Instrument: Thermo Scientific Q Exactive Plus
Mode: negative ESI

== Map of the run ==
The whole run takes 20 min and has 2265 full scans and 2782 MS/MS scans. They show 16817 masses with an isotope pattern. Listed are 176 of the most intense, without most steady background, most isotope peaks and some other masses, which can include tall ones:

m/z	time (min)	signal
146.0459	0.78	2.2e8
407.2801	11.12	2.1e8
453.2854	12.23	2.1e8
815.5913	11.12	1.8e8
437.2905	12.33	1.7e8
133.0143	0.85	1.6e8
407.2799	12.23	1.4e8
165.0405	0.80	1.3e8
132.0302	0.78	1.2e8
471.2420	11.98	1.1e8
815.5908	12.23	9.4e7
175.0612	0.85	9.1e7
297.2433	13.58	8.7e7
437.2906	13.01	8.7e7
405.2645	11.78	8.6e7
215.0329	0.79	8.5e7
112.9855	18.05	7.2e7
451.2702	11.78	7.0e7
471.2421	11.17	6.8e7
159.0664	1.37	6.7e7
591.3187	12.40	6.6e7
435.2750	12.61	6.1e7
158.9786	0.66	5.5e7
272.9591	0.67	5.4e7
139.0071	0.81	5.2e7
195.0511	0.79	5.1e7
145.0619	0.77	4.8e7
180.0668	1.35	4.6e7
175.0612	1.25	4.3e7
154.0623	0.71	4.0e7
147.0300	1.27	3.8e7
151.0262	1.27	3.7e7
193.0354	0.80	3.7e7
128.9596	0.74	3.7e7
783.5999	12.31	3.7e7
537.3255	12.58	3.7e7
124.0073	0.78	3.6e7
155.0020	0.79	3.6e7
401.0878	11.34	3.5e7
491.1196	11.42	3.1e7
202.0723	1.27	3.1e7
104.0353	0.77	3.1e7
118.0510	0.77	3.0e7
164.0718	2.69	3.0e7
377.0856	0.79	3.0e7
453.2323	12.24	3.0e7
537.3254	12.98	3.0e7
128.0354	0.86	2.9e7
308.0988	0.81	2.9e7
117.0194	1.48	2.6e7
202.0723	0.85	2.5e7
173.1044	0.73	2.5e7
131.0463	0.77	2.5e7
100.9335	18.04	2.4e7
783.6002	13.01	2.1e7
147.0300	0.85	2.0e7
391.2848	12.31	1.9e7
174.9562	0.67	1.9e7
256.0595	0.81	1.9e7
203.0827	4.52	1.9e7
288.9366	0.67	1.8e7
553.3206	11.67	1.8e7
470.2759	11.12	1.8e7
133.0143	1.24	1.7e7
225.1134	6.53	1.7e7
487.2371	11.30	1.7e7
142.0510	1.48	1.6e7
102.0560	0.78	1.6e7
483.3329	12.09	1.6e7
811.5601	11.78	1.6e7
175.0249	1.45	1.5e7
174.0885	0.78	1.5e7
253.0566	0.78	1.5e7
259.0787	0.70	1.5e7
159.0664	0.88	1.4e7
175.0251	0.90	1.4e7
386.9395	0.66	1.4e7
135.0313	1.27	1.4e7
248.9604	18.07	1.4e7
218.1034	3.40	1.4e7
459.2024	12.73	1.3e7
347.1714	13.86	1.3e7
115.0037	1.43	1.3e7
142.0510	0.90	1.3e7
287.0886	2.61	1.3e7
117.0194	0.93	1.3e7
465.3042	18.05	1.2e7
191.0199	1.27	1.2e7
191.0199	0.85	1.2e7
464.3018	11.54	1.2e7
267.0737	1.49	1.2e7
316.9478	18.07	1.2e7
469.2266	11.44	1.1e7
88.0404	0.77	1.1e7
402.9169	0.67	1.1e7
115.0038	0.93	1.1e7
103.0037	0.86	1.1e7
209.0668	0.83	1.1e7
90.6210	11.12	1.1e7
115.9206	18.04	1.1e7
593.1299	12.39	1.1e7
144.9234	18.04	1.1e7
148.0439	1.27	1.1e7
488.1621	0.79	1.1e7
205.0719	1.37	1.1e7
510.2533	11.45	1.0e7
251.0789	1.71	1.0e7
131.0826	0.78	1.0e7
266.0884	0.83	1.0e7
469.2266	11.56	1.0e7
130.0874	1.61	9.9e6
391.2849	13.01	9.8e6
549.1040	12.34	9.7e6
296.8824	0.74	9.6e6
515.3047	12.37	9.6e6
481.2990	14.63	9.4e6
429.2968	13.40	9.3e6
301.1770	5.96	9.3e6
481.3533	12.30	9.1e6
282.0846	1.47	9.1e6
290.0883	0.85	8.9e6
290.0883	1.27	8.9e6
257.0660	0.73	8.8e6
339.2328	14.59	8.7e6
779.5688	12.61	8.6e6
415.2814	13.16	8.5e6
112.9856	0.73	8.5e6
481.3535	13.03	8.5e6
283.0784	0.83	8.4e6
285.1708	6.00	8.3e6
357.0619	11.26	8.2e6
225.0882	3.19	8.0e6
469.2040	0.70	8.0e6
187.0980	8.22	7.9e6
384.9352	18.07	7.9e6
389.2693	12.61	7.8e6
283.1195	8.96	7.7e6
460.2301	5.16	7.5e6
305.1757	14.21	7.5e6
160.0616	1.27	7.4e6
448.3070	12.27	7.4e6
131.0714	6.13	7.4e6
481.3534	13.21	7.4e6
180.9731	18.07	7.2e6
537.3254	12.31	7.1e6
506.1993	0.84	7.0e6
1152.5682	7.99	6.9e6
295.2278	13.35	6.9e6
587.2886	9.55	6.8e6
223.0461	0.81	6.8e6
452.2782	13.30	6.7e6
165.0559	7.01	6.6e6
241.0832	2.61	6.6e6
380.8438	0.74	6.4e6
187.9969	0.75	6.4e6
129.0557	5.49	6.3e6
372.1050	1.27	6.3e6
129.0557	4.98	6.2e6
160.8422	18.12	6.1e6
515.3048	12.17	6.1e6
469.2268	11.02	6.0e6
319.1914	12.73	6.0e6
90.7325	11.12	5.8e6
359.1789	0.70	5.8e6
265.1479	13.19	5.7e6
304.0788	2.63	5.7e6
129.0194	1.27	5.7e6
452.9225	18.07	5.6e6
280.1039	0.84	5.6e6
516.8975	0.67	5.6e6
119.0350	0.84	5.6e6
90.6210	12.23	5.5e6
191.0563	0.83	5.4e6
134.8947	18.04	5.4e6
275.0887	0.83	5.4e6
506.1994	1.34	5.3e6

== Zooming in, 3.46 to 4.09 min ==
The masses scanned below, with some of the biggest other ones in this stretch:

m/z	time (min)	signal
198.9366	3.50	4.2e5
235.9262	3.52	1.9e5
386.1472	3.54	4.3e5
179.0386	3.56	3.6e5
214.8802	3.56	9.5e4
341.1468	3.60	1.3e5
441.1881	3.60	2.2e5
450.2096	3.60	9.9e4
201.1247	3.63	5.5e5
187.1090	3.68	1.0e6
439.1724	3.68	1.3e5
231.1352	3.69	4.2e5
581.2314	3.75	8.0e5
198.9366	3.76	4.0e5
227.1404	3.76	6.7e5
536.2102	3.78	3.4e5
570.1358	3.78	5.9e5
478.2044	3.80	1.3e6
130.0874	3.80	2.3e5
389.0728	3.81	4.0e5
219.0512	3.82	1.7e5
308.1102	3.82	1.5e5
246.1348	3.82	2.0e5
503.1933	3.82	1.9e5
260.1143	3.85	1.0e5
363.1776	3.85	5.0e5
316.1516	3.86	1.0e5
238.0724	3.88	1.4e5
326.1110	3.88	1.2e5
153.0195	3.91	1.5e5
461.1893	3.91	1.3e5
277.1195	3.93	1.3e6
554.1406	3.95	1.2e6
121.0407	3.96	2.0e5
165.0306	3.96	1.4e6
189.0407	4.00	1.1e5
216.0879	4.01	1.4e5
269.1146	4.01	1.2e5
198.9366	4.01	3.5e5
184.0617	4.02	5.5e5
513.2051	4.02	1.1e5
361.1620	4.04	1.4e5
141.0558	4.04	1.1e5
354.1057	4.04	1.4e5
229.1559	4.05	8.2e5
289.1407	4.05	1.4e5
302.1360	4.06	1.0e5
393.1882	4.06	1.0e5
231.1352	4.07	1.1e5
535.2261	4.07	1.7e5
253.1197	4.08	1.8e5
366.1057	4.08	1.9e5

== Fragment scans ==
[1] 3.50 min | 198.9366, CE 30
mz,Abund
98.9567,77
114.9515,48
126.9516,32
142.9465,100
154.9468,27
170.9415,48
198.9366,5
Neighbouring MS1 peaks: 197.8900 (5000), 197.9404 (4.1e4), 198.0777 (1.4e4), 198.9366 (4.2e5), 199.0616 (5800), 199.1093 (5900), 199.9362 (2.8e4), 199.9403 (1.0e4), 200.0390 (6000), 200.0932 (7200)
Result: Likely inorganic or metal-containing ion.

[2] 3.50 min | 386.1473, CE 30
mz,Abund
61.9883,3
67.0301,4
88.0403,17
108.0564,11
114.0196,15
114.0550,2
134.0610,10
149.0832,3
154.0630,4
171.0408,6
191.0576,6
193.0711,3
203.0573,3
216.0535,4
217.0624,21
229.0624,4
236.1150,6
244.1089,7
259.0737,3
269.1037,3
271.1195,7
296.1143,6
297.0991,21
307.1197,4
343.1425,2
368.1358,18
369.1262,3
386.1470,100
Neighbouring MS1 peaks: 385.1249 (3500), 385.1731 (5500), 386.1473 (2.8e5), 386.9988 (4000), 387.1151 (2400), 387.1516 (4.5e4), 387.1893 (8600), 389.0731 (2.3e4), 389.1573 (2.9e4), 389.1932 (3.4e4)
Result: Best ion formula, uncertain: C18H20N5O5-.

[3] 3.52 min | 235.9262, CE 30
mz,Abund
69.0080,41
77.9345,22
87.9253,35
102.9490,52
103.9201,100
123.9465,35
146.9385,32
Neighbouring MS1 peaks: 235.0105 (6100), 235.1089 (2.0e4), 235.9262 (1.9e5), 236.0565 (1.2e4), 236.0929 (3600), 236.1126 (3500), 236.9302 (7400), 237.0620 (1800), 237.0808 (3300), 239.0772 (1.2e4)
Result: Likely inorganic or metal-containing ion.

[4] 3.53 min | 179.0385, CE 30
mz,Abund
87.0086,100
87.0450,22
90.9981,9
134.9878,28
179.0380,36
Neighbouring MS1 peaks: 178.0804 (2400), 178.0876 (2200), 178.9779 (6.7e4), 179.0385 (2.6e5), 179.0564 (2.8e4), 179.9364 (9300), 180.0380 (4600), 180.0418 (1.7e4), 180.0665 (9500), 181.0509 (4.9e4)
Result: Fragments: 87.0450 C4H7O2-, 87.0086 C3H3O3-. Best ion formula, uncertain: C6H11O4S-.
Possible structures for C5H10O2S [M+HCOO]- (probability): Ethyl 3-mercaptopropionate, CCOC(=O)CCS: 0.29; Ethyl (methylthio)acetate, CCOC(=O)CSC: 0.04; not listed: 0.67

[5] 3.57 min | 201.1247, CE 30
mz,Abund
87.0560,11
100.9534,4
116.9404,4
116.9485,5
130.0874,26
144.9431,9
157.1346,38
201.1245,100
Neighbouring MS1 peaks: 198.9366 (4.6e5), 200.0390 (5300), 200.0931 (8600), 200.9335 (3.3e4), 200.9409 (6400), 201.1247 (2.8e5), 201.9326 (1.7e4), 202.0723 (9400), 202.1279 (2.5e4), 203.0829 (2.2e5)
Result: Losses from the precursor: CO2 to 157.1346. Assigned ions: 157.1346 C8H17N2O-, 130.0874 C6H12NO2-. [M-H]- of C9H18N2O3; a weak lead is Ala-Leu, CC(C)CC(NC(=O)C(C)N)C(=O)O or something close to it.

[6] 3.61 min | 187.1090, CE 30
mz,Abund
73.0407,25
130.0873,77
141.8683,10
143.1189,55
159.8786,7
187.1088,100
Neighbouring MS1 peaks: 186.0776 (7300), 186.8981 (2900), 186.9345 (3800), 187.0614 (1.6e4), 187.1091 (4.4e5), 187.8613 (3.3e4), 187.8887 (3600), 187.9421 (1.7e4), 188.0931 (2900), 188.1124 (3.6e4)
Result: Losses from the precursor: CO2 to 143.1189. Assigned ions: 143.1189 C7H15N2O-, 130.0873 C6H12NO2-, 73.0407 C2H5N2O-. [M-H]- of C8H16N2O3; a weak lead is Gly-Leu, CC(C)CC(NC(=O)CN)C(=O)O or something close to it.

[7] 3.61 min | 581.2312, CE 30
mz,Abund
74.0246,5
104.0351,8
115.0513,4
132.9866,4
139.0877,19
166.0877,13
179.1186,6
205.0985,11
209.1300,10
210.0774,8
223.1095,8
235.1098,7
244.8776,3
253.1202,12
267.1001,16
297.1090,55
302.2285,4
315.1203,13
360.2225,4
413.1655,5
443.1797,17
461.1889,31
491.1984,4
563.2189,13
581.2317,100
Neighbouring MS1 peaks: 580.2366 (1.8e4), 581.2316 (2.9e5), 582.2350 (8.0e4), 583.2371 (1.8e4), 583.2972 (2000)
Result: Losses from the precursor: H2O to 563.2189.

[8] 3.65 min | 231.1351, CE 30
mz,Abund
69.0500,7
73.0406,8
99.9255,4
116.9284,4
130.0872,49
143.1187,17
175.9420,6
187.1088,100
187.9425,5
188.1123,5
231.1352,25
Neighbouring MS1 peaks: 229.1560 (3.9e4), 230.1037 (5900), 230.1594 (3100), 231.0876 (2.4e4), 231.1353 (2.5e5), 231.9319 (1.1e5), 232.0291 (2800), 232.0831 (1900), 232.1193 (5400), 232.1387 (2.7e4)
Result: Fragment formulas: 187.1088 C8H15N2O3-, 130.0872 C6H12NO2-. Likely formula C10H20N2O4 ([M-H]-, ion C10H19N2O4-).

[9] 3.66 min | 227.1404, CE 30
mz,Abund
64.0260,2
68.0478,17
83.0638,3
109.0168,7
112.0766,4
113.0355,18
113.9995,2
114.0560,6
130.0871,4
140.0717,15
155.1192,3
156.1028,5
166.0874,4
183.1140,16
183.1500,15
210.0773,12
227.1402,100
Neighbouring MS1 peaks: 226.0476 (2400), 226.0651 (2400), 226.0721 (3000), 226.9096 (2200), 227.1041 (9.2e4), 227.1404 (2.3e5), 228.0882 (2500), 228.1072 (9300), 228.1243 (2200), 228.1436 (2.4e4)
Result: Fragments: 183.1500 C10H19N2O-, 183.1140 C9H15N2O2-, 140.0717 C7H10NO2-, 113.0355 C4H5N2O2-. Likely formula C11H20N2O3 ([M-H]-, ion C11H19N2O3-).
Possible structures for C11H20N2O3 [M-H]- (probability): Leucylproline, CC(C)CC(N)C(=O)N1CCCC1C(=O)O: 0.22; H-Ile-Pro-OH, CCC(C)C(N)C(=O)N1CCCC1C(=O)O: 0.08; not listed: 0.70

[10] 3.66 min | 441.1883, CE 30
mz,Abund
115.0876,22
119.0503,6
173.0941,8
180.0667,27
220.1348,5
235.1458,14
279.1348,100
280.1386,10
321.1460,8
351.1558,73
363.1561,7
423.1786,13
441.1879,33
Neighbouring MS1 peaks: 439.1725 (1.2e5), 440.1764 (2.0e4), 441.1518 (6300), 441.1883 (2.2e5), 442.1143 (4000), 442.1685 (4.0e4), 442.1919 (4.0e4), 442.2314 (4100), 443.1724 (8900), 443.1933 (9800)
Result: Peaks explained: 351.1558 C17H23N2O6-, 279.1348 C14H19N2O4-, 180.0667 C9H10NO3-, 115.0876 C5H11N2O-. Likely formula C20H30N2O9 ([M-H]-, ion C20H29N2O9-).
Possible structures for C20H30N2O9 [M-H]- (probability): CC(C)C(NCC(=O)C(O)C(O)C(O)CO)C(=O)NC(Cc1ccc(O)cc1)C(=O)O (in silico): 0.09; CC(C)C(NC1(CO)OCC(O)C(O)C1O)C(=O)NC(Cc1ccc(O)cc1)C(=O)O: 0.05; not listed: 0.86

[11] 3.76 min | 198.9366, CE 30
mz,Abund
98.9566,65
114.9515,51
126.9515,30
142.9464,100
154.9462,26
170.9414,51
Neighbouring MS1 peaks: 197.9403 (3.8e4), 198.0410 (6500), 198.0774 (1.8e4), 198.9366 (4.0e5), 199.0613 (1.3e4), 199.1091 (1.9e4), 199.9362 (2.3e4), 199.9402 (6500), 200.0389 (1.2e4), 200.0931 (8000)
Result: Likely inorganic or metal-containing ion.

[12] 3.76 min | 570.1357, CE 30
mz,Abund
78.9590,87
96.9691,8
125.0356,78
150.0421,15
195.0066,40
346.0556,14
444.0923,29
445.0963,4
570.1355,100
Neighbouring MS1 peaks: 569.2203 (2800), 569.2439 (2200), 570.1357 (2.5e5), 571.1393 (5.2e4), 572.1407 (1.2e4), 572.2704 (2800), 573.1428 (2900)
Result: Peaks explained: 195.0066 C5H8O6P-, 150.0421 C5H4N5O-, 125.0356 C5H5N2O2-, 96.9691 H2O4P-, 78.9590 O3P-. Ion formula C20H25N7O11P-; adduct and structure open.

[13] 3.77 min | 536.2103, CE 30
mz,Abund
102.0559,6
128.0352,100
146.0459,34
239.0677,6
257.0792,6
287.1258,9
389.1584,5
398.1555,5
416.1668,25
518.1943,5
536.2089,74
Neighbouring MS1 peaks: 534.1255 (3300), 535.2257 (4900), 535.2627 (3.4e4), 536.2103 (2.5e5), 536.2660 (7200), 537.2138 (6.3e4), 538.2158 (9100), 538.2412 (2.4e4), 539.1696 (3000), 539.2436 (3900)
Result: Unassigned.

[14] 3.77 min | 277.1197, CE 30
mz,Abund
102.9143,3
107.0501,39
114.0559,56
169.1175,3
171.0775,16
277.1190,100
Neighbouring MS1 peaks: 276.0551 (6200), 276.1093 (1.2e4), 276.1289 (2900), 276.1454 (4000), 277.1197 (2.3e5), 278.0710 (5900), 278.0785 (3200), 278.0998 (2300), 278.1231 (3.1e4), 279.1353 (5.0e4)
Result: Fragment formulas: 171.0775 C7H11N2O3-, 114.0559 C5H8NO2-, 107.0501 C7H7O-. Likely tyrosyl-proline, NC(Cc1ccc(O)cc1)C(=O)N1CCCC1C(=O)O or a close isomer (C14H18N2O4, [M-H]-).

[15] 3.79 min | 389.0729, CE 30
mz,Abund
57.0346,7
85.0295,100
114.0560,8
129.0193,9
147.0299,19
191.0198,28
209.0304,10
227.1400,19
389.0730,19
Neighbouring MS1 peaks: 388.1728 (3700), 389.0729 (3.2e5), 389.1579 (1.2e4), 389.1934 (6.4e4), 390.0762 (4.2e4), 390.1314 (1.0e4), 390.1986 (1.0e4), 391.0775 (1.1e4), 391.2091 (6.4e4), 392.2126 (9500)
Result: Assigned product ions: 191.0198 C6H7O7-, 147.0299 C5H7O5-, 85.0295 C4H5O2-. Likely formula C15H18O12 ([M-H]-, ion C15H17O12-). Likely class: Organooxygen compounds.
Possible structures for C15H18O12 [M-H]- (probability): COc1cc(C(=O)OC(C(=O)O)C(O)C(O)C(O)C(=O)O)cc(OC)c1O (in silico): 0.21; not listed: 0.79

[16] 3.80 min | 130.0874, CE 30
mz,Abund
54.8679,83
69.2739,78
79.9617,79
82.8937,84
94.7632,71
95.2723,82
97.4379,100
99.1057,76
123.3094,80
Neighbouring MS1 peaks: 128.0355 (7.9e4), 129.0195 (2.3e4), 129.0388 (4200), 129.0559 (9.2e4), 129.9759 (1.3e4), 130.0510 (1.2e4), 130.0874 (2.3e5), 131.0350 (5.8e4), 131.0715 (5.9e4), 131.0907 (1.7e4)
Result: Ion formula C6H12NO2-; adduct and structure open. Much of the strong signal is not assigned to this ion.

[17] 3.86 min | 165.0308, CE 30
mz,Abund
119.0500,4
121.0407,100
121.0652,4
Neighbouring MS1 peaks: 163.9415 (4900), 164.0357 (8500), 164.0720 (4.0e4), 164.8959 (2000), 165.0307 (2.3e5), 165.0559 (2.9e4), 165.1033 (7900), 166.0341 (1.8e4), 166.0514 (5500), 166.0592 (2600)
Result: Likely formula C7H6N2O3 ([M-H]-, ion C7H5N2O3-).

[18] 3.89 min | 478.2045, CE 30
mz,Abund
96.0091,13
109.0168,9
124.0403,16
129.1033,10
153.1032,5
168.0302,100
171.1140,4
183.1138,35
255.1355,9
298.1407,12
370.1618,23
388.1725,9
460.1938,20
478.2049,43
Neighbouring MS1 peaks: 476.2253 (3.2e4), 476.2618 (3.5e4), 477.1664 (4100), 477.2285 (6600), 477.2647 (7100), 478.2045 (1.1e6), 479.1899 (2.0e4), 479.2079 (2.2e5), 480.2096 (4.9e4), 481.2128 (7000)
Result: Fragments: 460.1938 C19H30N3O10-, 370.1618 C16H24N3O7-, 183.1138 C9H15N2O2-, 168.0302 C7H6NO4-. Likely formula C19H33N3O11 ([M-H]-, ion C19H32N3O11-).

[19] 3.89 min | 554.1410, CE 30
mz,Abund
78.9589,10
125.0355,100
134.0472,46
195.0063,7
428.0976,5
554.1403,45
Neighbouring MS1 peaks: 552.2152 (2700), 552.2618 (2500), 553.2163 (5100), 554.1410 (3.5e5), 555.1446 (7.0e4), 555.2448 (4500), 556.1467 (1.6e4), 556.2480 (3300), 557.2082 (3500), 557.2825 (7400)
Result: [M-H]- of C20H26N7O10P; a weak lead is Cc1cn(C2CC(OP(=O)(O)OCC3OC(n4cnc5c(N)ncnc54)CC3O)C(CO)O2)c(=O)[nH]c1=O or something close to it.
Possible structures for C20H26N7O10P [M-H]- (probability): Cc1cn(C2CC(OP(=O)(O)OCC3OC(n4cnc5c(N)ncnc54)CC3O)C(CO)O2)c(=O)[nH]c1=O: 0.36; Cc1cn(C2CC(O)C(COP(=O)(O)OC3CC(n4cnc5c(N)ncnc54)OC3CO)O2)c(=O)[nH]c1=O: 0.14; Cc1cn(C2CC(O)C(COP(=O)(O)OCC3OC(n4cnc5c(N)ncnc54)CC3O)O2)c(=O)[nH]c1=O: 0.03; not listed: 0.47

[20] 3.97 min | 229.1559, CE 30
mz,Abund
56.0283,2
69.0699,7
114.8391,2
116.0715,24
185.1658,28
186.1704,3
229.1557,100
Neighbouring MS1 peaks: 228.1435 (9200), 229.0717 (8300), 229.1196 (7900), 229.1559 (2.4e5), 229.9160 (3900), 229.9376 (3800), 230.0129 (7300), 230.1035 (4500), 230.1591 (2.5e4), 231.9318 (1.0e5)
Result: Peaks explained: 185.1658 C10H21N2O-, 116.0715 C5H10NO2-. Likely formula C11H22N2O3 ([M-H]-, ion C11H21N2O3-).
Possible structures for C11H22N2O3 [M-H]- (probability): Leucylvaline, CC(C)CC(N)C(=O)NC(C(=O)O)C(C)C: 0.12; H-Ile-Val-OH, CCC(C)C(N)C(=O)NC(C(=O)O)C(C)C: 0.04; not listed: 0.84

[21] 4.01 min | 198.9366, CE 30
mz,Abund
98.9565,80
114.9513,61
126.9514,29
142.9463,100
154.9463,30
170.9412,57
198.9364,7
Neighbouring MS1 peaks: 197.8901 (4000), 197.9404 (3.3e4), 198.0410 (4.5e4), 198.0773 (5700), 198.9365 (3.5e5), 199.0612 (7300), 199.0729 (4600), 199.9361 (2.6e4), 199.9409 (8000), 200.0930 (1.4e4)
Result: Likely inorganic or metal-containing ion.

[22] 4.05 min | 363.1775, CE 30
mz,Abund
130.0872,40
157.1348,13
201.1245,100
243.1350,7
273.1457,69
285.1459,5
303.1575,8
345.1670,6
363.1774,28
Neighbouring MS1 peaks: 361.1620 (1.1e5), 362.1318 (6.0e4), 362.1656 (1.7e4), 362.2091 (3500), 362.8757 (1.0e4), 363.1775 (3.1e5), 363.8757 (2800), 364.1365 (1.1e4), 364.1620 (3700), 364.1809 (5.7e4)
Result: Assigned product ions: 273.1457 C12H21N2O5-, 201.1245 C9H17N2O3-. Likely formula C15H28N2O8 ([M-H]-, ion C15H27N2O8-).

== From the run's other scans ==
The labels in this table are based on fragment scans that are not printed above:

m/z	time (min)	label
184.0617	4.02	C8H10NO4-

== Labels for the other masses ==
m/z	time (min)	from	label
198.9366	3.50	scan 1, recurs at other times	probably an inorganic or metal-containing ion (perhaps background, or a peak's tail)
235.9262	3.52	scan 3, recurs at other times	probably an inorganic or metal-containing ion (perhaps background, or a peak's tail)
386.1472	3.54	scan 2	tentatively C18H20N5O5-
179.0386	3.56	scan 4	tentatively C6H11O4S-
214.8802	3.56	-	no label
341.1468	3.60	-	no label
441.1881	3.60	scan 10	probably C20H30N2O9 [M-H]-
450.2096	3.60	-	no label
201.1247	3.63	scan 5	tentatively Ala-Leu or an isomer, C9H18N2O3 [M-H]-
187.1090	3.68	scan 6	tentatively Gly-Leu or an isomer, C8H16N2O3 [M-H]-
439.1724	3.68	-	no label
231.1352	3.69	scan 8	probably C10H20N2O4 [M-H]-
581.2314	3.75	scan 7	no label
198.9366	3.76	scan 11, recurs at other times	probably an inorganic or metal-containing ion (perhaps background, or a peak's tail)
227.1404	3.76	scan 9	probably C11H20N2O3 [M-H]-
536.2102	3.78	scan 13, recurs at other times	no label (perhaps background, or a peak's tail)
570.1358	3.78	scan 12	C20H25N7O11P-
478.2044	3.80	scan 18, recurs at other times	probably C19H33N3O11 [M-H]- (perhaps background, or a peak's tail)
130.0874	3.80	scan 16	probably C6H12NO2- (the spectrum may be mixed)
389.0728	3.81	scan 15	probably C15H18O12 [M-H]-
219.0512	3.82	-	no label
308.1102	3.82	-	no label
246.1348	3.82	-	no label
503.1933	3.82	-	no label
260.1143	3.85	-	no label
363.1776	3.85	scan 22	probably C15H28N2O8 [M-H]-
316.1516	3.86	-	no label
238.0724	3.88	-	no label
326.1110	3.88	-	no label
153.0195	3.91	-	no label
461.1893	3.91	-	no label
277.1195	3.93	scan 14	likely tyrosyl-proline or an isomer, C14H18N2O4 [M-H]-
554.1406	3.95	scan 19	tentatively Cc1cn(C2CC(OP(=O)(O)OCC3OC(n4cnc5c(N)ncnc54)CC3O)C(CO)O2)c(=O)[nH]c1=O or an isomer, C20H26N7O10P [M-H]-
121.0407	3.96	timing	probably an in-source fragment of the molecule that gives 165.0306 (C7H6N2O3)
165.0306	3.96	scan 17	probably C7H6N2O3 [M-H]-
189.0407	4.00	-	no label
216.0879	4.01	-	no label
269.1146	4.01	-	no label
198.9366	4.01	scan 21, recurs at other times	probably an inorganic or metal-containing ion (perhaps background, or a peak's tail)
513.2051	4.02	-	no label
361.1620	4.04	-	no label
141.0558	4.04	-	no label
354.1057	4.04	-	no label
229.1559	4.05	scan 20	probably C11H22N2O3 [M-H]-
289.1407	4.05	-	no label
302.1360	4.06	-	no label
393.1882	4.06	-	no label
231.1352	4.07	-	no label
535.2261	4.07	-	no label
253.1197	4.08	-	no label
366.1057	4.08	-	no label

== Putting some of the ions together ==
- At 3.96 min, 2 masses probably come from one molecule, C7H6N2O3: 165.0306 [M-H]- and 121.0407 fragment.